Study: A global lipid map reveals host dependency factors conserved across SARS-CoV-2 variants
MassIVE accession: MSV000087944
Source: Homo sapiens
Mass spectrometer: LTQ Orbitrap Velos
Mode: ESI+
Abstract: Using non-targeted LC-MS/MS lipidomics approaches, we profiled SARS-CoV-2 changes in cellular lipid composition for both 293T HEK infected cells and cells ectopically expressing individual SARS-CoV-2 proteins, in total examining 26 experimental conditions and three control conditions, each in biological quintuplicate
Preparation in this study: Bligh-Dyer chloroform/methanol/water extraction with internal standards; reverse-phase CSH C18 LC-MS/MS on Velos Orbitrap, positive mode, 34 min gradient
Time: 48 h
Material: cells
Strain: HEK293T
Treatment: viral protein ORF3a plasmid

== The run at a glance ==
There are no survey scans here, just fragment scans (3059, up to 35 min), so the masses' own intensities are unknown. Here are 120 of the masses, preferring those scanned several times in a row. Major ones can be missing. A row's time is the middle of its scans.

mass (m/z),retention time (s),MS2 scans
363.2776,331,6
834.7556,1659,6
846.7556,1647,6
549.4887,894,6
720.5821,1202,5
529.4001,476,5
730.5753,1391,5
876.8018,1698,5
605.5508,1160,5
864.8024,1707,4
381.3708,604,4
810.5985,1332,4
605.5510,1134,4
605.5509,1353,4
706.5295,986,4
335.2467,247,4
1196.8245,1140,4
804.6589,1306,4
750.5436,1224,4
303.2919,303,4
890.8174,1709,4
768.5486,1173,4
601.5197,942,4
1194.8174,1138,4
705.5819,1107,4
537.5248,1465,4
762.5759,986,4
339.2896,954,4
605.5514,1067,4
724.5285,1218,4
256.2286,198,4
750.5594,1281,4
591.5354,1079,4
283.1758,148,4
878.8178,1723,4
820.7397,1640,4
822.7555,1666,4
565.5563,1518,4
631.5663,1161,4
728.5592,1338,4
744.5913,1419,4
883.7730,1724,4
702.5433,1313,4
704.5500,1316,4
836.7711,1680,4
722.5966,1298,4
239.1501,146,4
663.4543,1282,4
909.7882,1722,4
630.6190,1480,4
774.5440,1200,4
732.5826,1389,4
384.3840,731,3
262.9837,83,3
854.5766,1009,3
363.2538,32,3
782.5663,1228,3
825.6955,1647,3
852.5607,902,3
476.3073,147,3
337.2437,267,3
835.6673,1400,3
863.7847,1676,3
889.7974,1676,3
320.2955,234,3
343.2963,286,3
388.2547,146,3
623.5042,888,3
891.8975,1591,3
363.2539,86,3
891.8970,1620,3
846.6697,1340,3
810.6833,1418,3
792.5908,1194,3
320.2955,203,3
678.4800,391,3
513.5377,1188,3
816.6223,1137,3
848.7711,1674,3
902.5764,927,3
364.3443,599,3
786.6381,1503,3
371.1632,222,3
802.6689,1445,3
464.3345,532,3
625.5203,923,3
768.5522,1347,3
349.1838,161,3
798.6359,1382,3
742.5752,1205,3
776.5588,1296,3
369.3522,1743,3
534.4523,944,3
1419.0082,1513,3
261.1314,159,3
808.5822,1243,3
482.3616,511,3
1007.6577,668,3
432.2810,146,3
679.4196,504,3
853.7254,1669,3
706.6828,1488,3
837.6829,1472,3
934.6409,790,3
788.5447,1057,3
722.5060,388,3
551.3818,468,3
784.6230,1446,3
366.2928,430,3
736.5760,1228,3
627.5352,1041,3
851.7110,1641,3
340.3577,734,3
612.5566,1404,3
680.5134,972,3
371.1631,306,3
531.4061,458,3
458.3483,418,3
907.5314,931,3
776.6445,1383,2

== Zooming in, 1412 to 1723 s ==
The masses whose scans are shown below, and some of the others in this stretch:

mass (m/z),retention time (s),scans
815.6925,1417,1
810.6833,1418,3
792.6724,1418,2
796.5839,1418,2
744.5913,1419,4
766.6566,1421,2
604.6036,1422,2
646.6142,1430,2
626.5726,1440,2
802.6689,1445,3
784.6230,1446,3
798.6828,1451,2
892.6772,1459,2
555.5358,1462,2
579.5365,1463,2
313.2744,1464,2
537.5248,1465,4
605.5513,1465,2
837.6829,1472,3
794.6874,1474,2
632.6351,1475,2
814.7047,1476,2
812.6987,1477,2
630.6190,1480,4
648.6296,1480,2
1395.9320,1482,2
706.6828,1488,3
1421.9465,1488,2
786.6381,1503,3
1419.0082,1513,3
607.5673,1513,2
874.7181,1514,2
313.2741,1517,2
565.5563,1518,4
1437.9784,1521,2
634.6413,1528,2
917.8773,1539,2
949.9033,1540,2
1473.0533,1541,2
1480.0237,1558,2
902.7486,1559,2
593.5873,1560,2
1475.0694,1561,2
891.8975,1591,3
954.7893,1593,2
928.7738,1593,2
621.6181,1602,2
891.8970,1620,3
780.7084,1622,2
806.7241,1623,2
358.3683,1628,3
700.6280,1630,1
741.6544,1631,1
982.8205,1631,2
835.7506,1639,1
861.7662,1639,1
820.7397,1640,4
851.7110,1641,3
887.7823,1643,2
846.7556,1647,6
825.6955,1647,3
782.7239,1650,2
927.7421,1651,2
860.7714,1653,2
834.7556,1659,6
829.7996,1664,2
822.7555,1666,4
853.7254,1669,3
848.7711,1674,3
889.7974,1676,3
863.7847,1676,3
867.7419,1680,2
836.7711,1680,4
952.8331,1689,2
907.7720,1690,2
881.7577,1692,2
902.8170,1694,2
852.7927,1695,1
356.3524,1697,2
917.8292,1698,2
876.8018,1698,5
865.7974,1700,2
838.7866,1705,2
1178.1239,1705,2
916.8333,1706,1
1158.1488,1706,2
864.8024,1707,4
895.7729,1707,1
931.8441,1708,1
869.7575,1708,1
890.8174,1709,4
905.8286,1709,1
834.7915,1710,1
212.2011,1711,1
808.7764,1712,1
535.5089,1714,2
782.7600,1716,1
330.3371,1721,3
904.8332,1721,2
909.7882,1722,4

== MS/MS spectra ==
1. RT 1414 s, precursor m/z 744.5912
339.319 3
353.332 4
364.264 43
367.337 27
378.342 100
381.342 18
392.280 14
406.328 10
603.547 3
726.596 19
Likely the lipid PE 37:0 (C42H84NO8P, [M+H-H2O]+). (p = 0.70).
Assigned peaks:
364.264 C25H34NO+
367.337 C27H43+
392.280 C23H38NO4+

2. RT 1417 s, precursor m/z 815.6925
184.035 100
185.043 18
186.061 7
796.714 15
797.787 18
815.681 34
Ion formula probably C47H94N2O6P+. The selected precursor is its M+2 isotope peak.

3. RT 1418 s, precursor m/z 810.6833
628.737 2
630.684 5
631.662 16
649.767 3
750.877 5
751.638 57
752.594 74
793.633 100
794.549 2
Ion formula probably C48H92NO8+. This scan alone may not settle the call. Some main peaks are unassigned, so the spectrum may be mixed.

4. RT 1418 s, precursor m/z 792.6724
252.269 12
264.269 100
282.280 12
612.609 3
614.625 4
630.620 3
Likely the lipid HexCer 42:2;O2 (C48H91NO8, [M+H-H2O]+). (p = 0.82).
Assigned peaks:
252.269 C17H34N+
264.269 C18H34N+
282.280 C18H36NO+
614.625 C42H80NO+

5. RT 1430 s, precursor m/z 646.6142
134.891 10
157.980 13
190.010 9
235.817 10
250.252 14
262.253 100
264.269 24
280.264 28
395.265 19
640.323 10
[M+H]+ of Cer 42:3;O2, C42H79NO3. (p = 1.00).
Assigned peaks:
262.253 C18H32N+
264.269 C18H34N+
280.264 C18H34NO+

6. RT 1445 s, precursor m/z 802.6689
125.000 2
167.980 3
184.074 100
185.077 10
ether phosphatidylcholine; PC O-38:1; C46H92NO7P; [M+H]+.
Assigned peaks:
184.074 C5H15NO4P+

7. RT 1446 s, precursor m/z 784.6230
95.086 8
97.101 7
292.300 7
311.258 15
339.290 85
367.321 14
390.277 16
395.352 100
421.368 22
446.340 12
[M+H]+ of PE O-40:3, C45H86NO7P. (p = 0.99).
Assigned peaks:
95.086 C7H11+
97.101 C7H13+
292.300 C20H38N+
311.258 C19H35O3+
339.290 C21H39O3+
367.321 C23H43O3+
390.277 C20H41NO4P+
395.352 C25H47O3+
421.368 C27H49O3+
446.340 C24H49NO4P+

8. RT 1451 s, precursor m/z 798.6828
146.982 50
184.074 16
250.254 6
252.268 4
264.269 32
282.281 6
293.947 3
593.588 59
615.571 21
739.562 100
[M+H]+ of HexCer 18:1;O2/23:0, C47H91NO8 (rule-based lipid annotation). Double-bond positions are not determined.
Assigned peaks:
250.254 C17H32N+
252.268 C17H34N+
264.269 C18H34N+
593.588 C39H77O3+

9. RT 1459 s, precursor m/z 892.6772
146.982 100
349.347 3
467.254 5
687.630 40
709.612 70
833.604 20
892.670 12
C50H96NNaO8P+; most likely C50H96NO8P as [M+Na]+. No structure assigned. (p = 0.98). Class: Glycerophospholipids.
Assigned peaks:
146.982 C2H5NaO4P+
467.254 C23H41NaO6P+
687.630 C45H83O4+
833.604 C47H87NaO8P+ (loss of C3H9N)
892.670 C50H96NNaO8P+ precursor

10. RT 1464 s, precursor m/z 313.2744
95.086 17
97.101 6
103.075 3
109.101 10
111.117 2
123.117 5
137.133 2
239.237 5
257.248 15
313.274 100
The ion is C19H37O3+. (p = 1.00). Class: Glycerolipids.
Assigned peaks:
95.086 C7H11+
97.101 C7H13+
103.075 C5H11O2+
109.101 C8H13+
111.117 C8H15+
123.117 C9H15+
137.133 C10H17+
239.237 C16H31O+ (loss of C3H6O2)
257.248 C16H33O2+ (loss of C3H4O)
313.274 C19H37O3+ precursor

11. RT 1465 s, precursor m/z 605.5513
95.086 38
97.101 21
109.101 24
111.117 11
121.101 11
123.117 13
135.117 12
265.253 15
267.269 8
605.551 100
C39H73O4+; most likely C39H74O5 as [M+H-H2O]+. No structure assigned. (p = 0.95). Class: Glycerolipids.
Assigned peaks:
95.086 C7H11+
97.101 C7H13+
109.101 C8H13+
111.117 C8H15+
121.101 C9H13+
123.117 C9H15+
135.117 C10H15+
265.253 C18H33O+
267.269 C18H35O+
605.551 C39H73O4+ precursor

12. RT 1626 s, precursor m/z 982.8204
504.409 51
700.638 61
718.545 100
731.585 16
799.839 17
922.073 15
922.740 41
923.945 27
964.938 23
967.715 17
Ion formula probably C58H113NO8P+. Another ion of the same compound would help confirm this.

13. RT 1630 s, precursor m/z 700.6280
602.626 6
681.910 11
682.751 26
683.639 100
Ion formula probably C42H86NO4S+. This scan alone may not settle the call. Some main peaks are unassigned, so the spectrum may be mixed.

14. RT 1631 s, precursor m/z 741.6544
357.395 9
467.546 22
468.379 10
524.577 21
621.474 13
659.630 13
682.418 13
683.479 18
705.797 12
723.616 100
Ion formula probably C44H89N2O4S+. Another ion of the same compound would help confirm this.

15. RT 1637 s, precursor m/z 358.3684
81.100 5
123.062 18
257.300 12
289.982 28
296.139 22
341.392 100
Ion formula probably C22H48NO2+. Some main peaks are unassigned, so the spectrum may be mixed.

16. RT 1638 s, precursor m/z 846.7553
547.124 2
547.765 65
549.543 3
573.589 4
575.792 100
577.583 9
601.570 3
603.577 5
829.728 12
Ion formula probably C53H100NO6+. Some main peaks are unassigned, so the spectrum may be mixed.

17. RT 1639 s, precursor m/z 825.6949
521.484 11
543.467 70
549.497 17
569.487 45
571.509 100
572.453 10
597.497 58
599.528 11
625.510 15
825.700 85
The ion is C51H94NaO6+. This scan alone may not settle the call.

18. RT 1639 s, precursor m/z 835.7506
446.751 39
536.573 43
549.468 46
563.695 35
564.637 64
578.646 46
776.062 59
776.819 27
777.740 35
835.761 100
Ion formula probably C51H99N2O6+. Another ion of the same compound would help confirm this.

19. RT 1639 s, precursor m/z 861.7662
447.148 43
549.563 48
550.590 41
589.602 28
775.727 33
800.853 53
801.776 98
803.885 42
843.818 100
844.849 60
Ion formula probably C53H101N2O6+. Another ion of the same compound would help confirm this.

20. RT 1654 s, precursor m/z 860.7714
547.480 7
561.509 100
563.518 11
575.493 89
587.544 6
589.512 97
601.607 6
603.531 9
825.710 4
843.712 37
The ion is C54H102NO6+. (p = 1.00). Class: Glycerolipids.
Assigned peaks:
561.509 C33H69O6+
575.493 C36H65NO4+•

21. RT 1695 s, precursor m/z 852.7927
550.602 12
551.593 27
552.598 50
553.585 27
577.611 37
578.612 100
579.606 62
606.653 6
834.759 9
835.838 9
Ion formula probably C53H104NO6+. The selected precursor is its M+2 isotope peak.

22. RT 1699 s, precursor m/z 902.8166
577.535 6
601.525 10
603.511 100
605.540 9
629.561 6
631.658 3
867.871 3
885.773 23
Ion formula probably C57H108NO6+. Some main peaks are unassigned, so the spectrum may be mixed.

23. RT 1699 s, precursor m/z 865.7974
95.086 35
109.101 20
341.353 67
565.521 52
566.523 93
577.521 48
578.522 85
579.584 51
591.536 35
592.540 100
Ion formula probably C53H105N2O6+. This scan alone may not settle the call. (p = 0.77).
Assigned peaks:
95.086 C7H11+
109.101 C8H13+
341.353 C21H45N2O+
565.521 C36H69O4+
577.521 C37H69O4+
579.584 C37H75N2O2+
591.536 C38H71O4+

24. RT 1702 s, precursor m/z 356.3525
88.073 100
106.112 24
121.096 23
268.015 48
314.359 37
The ion is C22H46NO2+.

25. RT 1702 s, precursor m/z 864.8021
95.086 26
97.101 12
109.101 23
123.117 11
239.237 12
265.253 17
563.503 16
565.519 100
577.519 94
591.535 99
[M+NH4]+ of TG 51:1, C54H102O6 (rule-based lipid annotation). Sum composition; the individual chains are not resolved.
Assigned peaks:
95.086 C7H11+
97.101 C7H13+
109.101 C8H13+
123.117 C9H15+
239.237 C16H31O+
265.253 C18H33O+
563.503 C36H67O4+
565.519 C36H69O4+
577.519 C37H69O4+
591.535 C38H71O4+

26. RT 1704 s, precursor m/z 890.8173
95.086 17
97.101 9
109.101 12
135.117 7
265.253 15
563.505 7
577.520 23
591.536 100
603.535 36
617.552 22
triacylglycerol; TG 53:2; C56H104O6; [M+NH4]+.
Assigned peaks:
95.086 C7H11+
97.101 C7H13+
109.101 C8H13+
135.117 C10H15+
265.253 C18H33O+
563.505 C36H67O4+
577.520 C37H69O4+
591.536 C38H71O4+
603.535 C39H71O4+
617.552 C40H73O4+

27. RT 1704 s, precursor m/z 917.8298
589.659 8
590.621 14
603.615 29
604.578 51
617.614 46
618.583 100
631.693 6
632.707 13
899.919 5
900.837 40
Ion formula probably C57H109N2O6+. Another ion of the same compound would help confirm this.

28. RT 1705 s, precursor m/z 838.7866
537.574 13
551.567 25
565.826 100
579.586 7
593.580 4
Ion formula probably C52H104NO6+. This scan alone may not settle the call. Some main peaks are unassigned, so the spectrum may be mixed.

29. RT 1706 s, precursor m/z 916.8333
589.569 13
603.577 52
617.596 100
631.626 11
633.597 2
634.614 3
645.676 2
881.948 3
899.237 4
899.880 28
Ion formula probably C58H110NO6+.

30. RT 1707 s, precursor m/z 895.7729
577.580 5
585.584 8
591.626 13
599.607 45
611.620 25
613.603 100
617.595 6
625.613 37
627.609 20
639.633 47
Appears at about the same time as scan 26, and together they fit one molecule, C56H104O6, as [M+NH4]+ there and [M+Na]+ here. That would make the ion C56H104NaO6+.

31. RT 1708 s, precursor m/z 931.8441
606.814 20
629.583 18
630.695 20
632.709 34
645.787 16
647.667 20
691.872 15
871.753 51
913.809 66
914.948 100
Ion formula probably C58H111N2O6+. Another ion of the same compound would help confirm this.

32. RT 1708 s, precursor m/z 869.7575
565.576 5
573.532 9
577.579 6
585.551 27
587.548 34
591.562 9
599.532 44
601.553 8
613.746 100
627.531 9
Appears at about the same time as scan 25, and the two masses fit one molecule, C54H102O6, as [M+NH4]+ there and [M+Na]+ here. From this scan alone: Ion formula probably C56H101O6+. This scan alone may not settle the call.

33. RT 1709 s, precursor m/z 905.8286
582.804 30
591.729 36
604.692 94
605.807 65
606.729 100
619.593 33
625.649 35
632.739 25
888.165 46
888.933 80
Ion formula probably C56H109N2O6+. Another ion of the same compound would help confirm this.

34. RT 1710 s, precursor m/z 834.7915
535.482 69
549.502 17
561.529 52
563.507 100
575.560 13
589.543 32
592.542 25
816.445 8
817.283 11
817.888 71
Ion formula probably C53H104NO5+.

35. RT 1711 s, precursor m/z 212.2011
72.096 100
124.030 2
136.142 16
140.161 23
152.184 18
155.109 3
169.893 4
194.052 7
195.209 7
Ion formula probably C13H26NO+. Some main peaks are unassigned, so the spectrum may be mixed.

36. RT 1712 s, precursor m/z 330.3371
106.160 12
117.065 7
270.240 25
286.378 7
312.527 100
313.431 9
The ion is C20H44NO2+. This scan alone may not settle the call. Some main peaks are unassigned, so the spectrum may be mixed.

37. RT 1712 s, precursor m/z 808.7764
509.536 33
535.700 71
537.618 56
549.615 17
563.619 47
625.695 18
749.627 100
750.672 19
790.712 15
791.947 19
The ion is C51H102NO5+. This scan alone may not settle the call.

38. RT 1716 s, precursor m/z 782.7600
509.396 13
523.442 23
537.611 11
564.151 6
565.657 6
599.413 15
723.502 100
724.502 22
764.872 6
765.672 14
Ion formula probably C49H100NO5+. Some main peaks are unassigned, so the spectrum may be mixed.

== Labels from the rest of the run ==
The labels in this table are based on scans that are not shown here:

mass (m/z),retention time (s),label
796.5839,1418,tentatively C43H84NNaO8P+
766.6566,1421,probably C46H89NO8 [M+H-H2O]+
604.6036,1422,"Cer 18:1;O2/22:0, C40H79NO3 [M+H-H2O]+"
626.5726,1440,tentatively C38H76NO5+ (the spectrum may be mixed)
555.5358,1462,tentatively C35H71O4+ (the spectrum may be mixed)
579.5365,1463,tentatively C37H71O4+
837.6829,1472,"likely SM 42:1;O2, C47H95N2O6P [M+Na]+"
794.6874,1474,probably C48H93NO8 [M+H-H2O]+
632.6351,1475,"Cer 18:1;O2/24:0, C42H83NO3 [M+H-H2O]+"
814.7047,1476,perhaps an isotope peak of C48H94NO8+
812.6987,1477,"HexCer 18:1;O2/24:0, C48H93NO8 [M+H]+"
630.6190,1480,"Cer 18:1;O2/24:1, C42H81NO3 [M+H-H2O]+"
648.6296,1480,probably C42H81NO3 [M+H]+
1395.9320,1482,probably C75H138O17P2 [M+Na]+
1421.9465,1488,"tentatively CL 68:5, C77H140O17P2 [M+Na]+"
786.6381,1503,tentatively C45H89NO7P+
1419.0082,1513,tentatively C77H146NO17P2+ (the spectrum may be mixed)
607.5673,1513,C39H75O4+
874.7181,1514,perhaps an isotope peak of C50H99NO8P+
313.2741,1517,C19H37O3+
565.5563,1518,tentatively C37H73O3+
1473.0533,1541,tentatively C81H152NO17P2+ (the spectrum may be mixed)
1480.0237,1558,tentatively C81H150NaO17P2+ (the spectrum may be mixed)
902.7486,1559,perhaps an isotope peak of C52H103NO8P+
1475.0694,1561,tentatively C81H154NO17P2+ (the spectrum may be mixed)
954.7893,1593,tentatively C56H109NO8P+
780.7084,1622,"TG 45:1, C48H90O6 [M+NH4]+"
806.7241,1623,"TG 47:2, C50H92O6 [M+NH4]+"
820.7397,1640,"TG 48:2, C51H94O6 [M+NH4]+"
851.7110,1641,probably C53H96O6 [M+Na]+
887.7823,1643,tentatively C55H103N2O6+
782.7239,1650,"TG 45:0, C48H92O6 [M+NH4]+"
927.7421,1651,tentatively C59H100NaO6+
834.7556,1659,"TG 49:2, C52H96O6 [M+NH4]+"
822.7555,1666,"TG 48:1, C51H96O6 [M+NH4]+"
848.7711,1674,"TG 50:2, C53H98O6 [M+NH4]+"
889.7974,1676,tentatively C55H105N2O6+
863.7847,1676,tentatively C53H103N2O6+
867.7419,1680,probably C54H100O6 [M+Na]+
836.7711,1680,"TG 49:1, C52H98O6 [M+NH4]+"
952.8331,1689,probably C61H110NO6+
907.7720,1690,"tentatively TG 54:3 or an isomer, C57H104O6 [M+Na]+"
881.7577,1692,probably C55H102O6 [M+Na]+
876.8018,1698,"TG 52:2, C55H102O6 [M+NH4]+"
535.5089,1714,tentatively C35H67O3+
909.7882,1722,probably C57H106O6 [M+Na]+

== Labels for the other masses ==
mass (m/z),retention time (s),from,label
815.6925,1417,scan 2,perhaps an isotope peak of C47H94N2O6P+
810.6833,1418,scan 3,tentatively C48H92NO8+ (the spectrum may be mixed)
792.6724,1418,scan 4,"likely HexCer 42:2;O2, C48H91NO8 [M+H-H2O]+"
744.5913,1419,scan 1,"likely PE 37:0, C42H84NO8P [M+H-H2O]+"
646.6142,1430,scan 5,"Cer 42:3;O2, C42H79NO3 [M+H]+"
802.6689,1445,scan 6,"PC O-38:1, C46H92NO7P [M+H]+"
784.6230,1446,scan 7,"PE O-40:3, C45H86NO7P [M+H]+"
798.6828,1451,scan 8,"HexCer 18:1;O2/23:0, C47H91NO8 [M+H]+"
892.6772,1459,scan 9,probably C50H96NO8P [M+Na]+
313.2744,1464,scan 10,C19H37O3+
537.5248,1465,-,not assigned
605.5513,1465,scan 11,probably C39H74O5 [M+H-H2O]+
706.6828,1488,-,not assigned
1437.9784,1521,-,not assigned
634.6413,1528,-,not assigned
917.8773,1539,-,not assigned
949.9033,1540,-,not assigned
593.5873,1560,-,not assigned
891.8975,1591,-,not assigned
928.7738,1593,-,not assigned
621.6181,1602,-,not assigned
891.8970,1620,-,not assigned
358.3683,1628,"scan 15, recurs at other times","tentatively C22H48NO2+ (the spectrum may be mixed) (perhaps background, or a peak's tail)"
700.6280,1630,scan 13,tentatively C42H86NO4S+ (the spectrum may be mixed)
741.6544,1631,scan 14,tentatively C44H89N2O4S+
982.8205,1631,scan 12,tentatively C58H113NO8P+
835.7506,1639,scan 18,tentatively C51H99N2O6+
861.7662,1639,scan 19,tentatively C53H101N2O6+
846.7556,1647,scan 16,tentatively C53H100NO6+ (the spectrum may be mixed)
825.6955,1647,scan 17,probably C51H94NaO6+
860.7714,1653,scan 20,C54H102NO6+
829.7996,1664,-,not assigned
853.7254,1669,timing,probably [M+Na]+ of the molecule that gives 848.7711 (TG 50:2)
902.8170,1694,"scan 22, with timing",probably [M+NH4]+ of the molecule that gives 907.7720 (tentatively TG 54:3 or an isomer)
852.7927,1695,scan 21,perhaps an isotope peak of C53H104NO6+
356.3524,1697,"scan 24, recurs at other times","probably C22H46NO2+ (perhaps background, or a peak's tail)"
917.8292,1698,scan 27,tentatively C57H109N2O6+
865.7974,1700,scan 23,tentatively C53H105N2O6+
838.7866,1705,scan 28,tentatively C52H104NO6+ (the spectrum may be mixed)
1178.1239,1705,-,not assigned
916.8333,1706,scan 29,tentatively C58H110NO6+
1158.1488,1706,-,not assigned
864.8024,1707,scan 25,"TG 51:1, C54H102O6 [M+NH4]+"
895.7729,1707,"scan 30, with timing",probably [M+Na]+ of the molecule that gives 890.8174 (TG 53:2)
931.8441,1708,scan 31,tentatively C58H111N2O6+
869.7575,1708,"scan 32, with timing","tentatively C56H101O6+, though it may just be [M+Na]+ of the molecule that gives 864.8024 (TG 51:1)"
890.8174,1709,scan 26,"TG 53:2, C56H104O6 [M+NH4]+"
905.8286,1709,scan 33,tentatively C56H109N2O6+
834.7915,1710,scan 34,tentatively C53H104NO5+
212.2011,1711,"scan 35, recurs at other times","tentatively C13H26NO+ (the spectrum may be mixed) (perhaps background, or a peak's tail)"
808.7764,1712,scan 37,probably C51H102NO5+
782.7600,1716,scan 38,tentatively C49H100NO5+ (the spectrum may be mixed)
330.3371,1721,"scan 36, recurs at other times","probably C20H44NO2+ (the spectrum may be mixed) (perhaps background, or a peak's tail)"
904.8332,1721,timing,probably [M+NH4]+ of the molecule that gives 909.7882 (C57H106O6)

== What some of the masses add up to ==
- At 1674 s, 2 masses probably come from one molecule, TG 50:2 (C53H98O6): 848.7711 [M+NH4]+ and 853.7254 [M+Na]+.
- At 1690 s, 2 masses probably come from one molecule, tentatively TG 54:3 or an isomer (C57H104O6): 907.7720 [M+Na]+ and 902.8170 [M+NH4]+.
- At 1709 s, 2 masses probably come from one molecule, TG 53:2 (C56H104O6): 890.8174 [M+NH4]+ and 895.7729 [M+Na]+.
- At 1722 s, 2 masses probably come from one molecule, C57H106O6: 909.7882 [M+Na]+ and 904.8332 [M+NH4]+.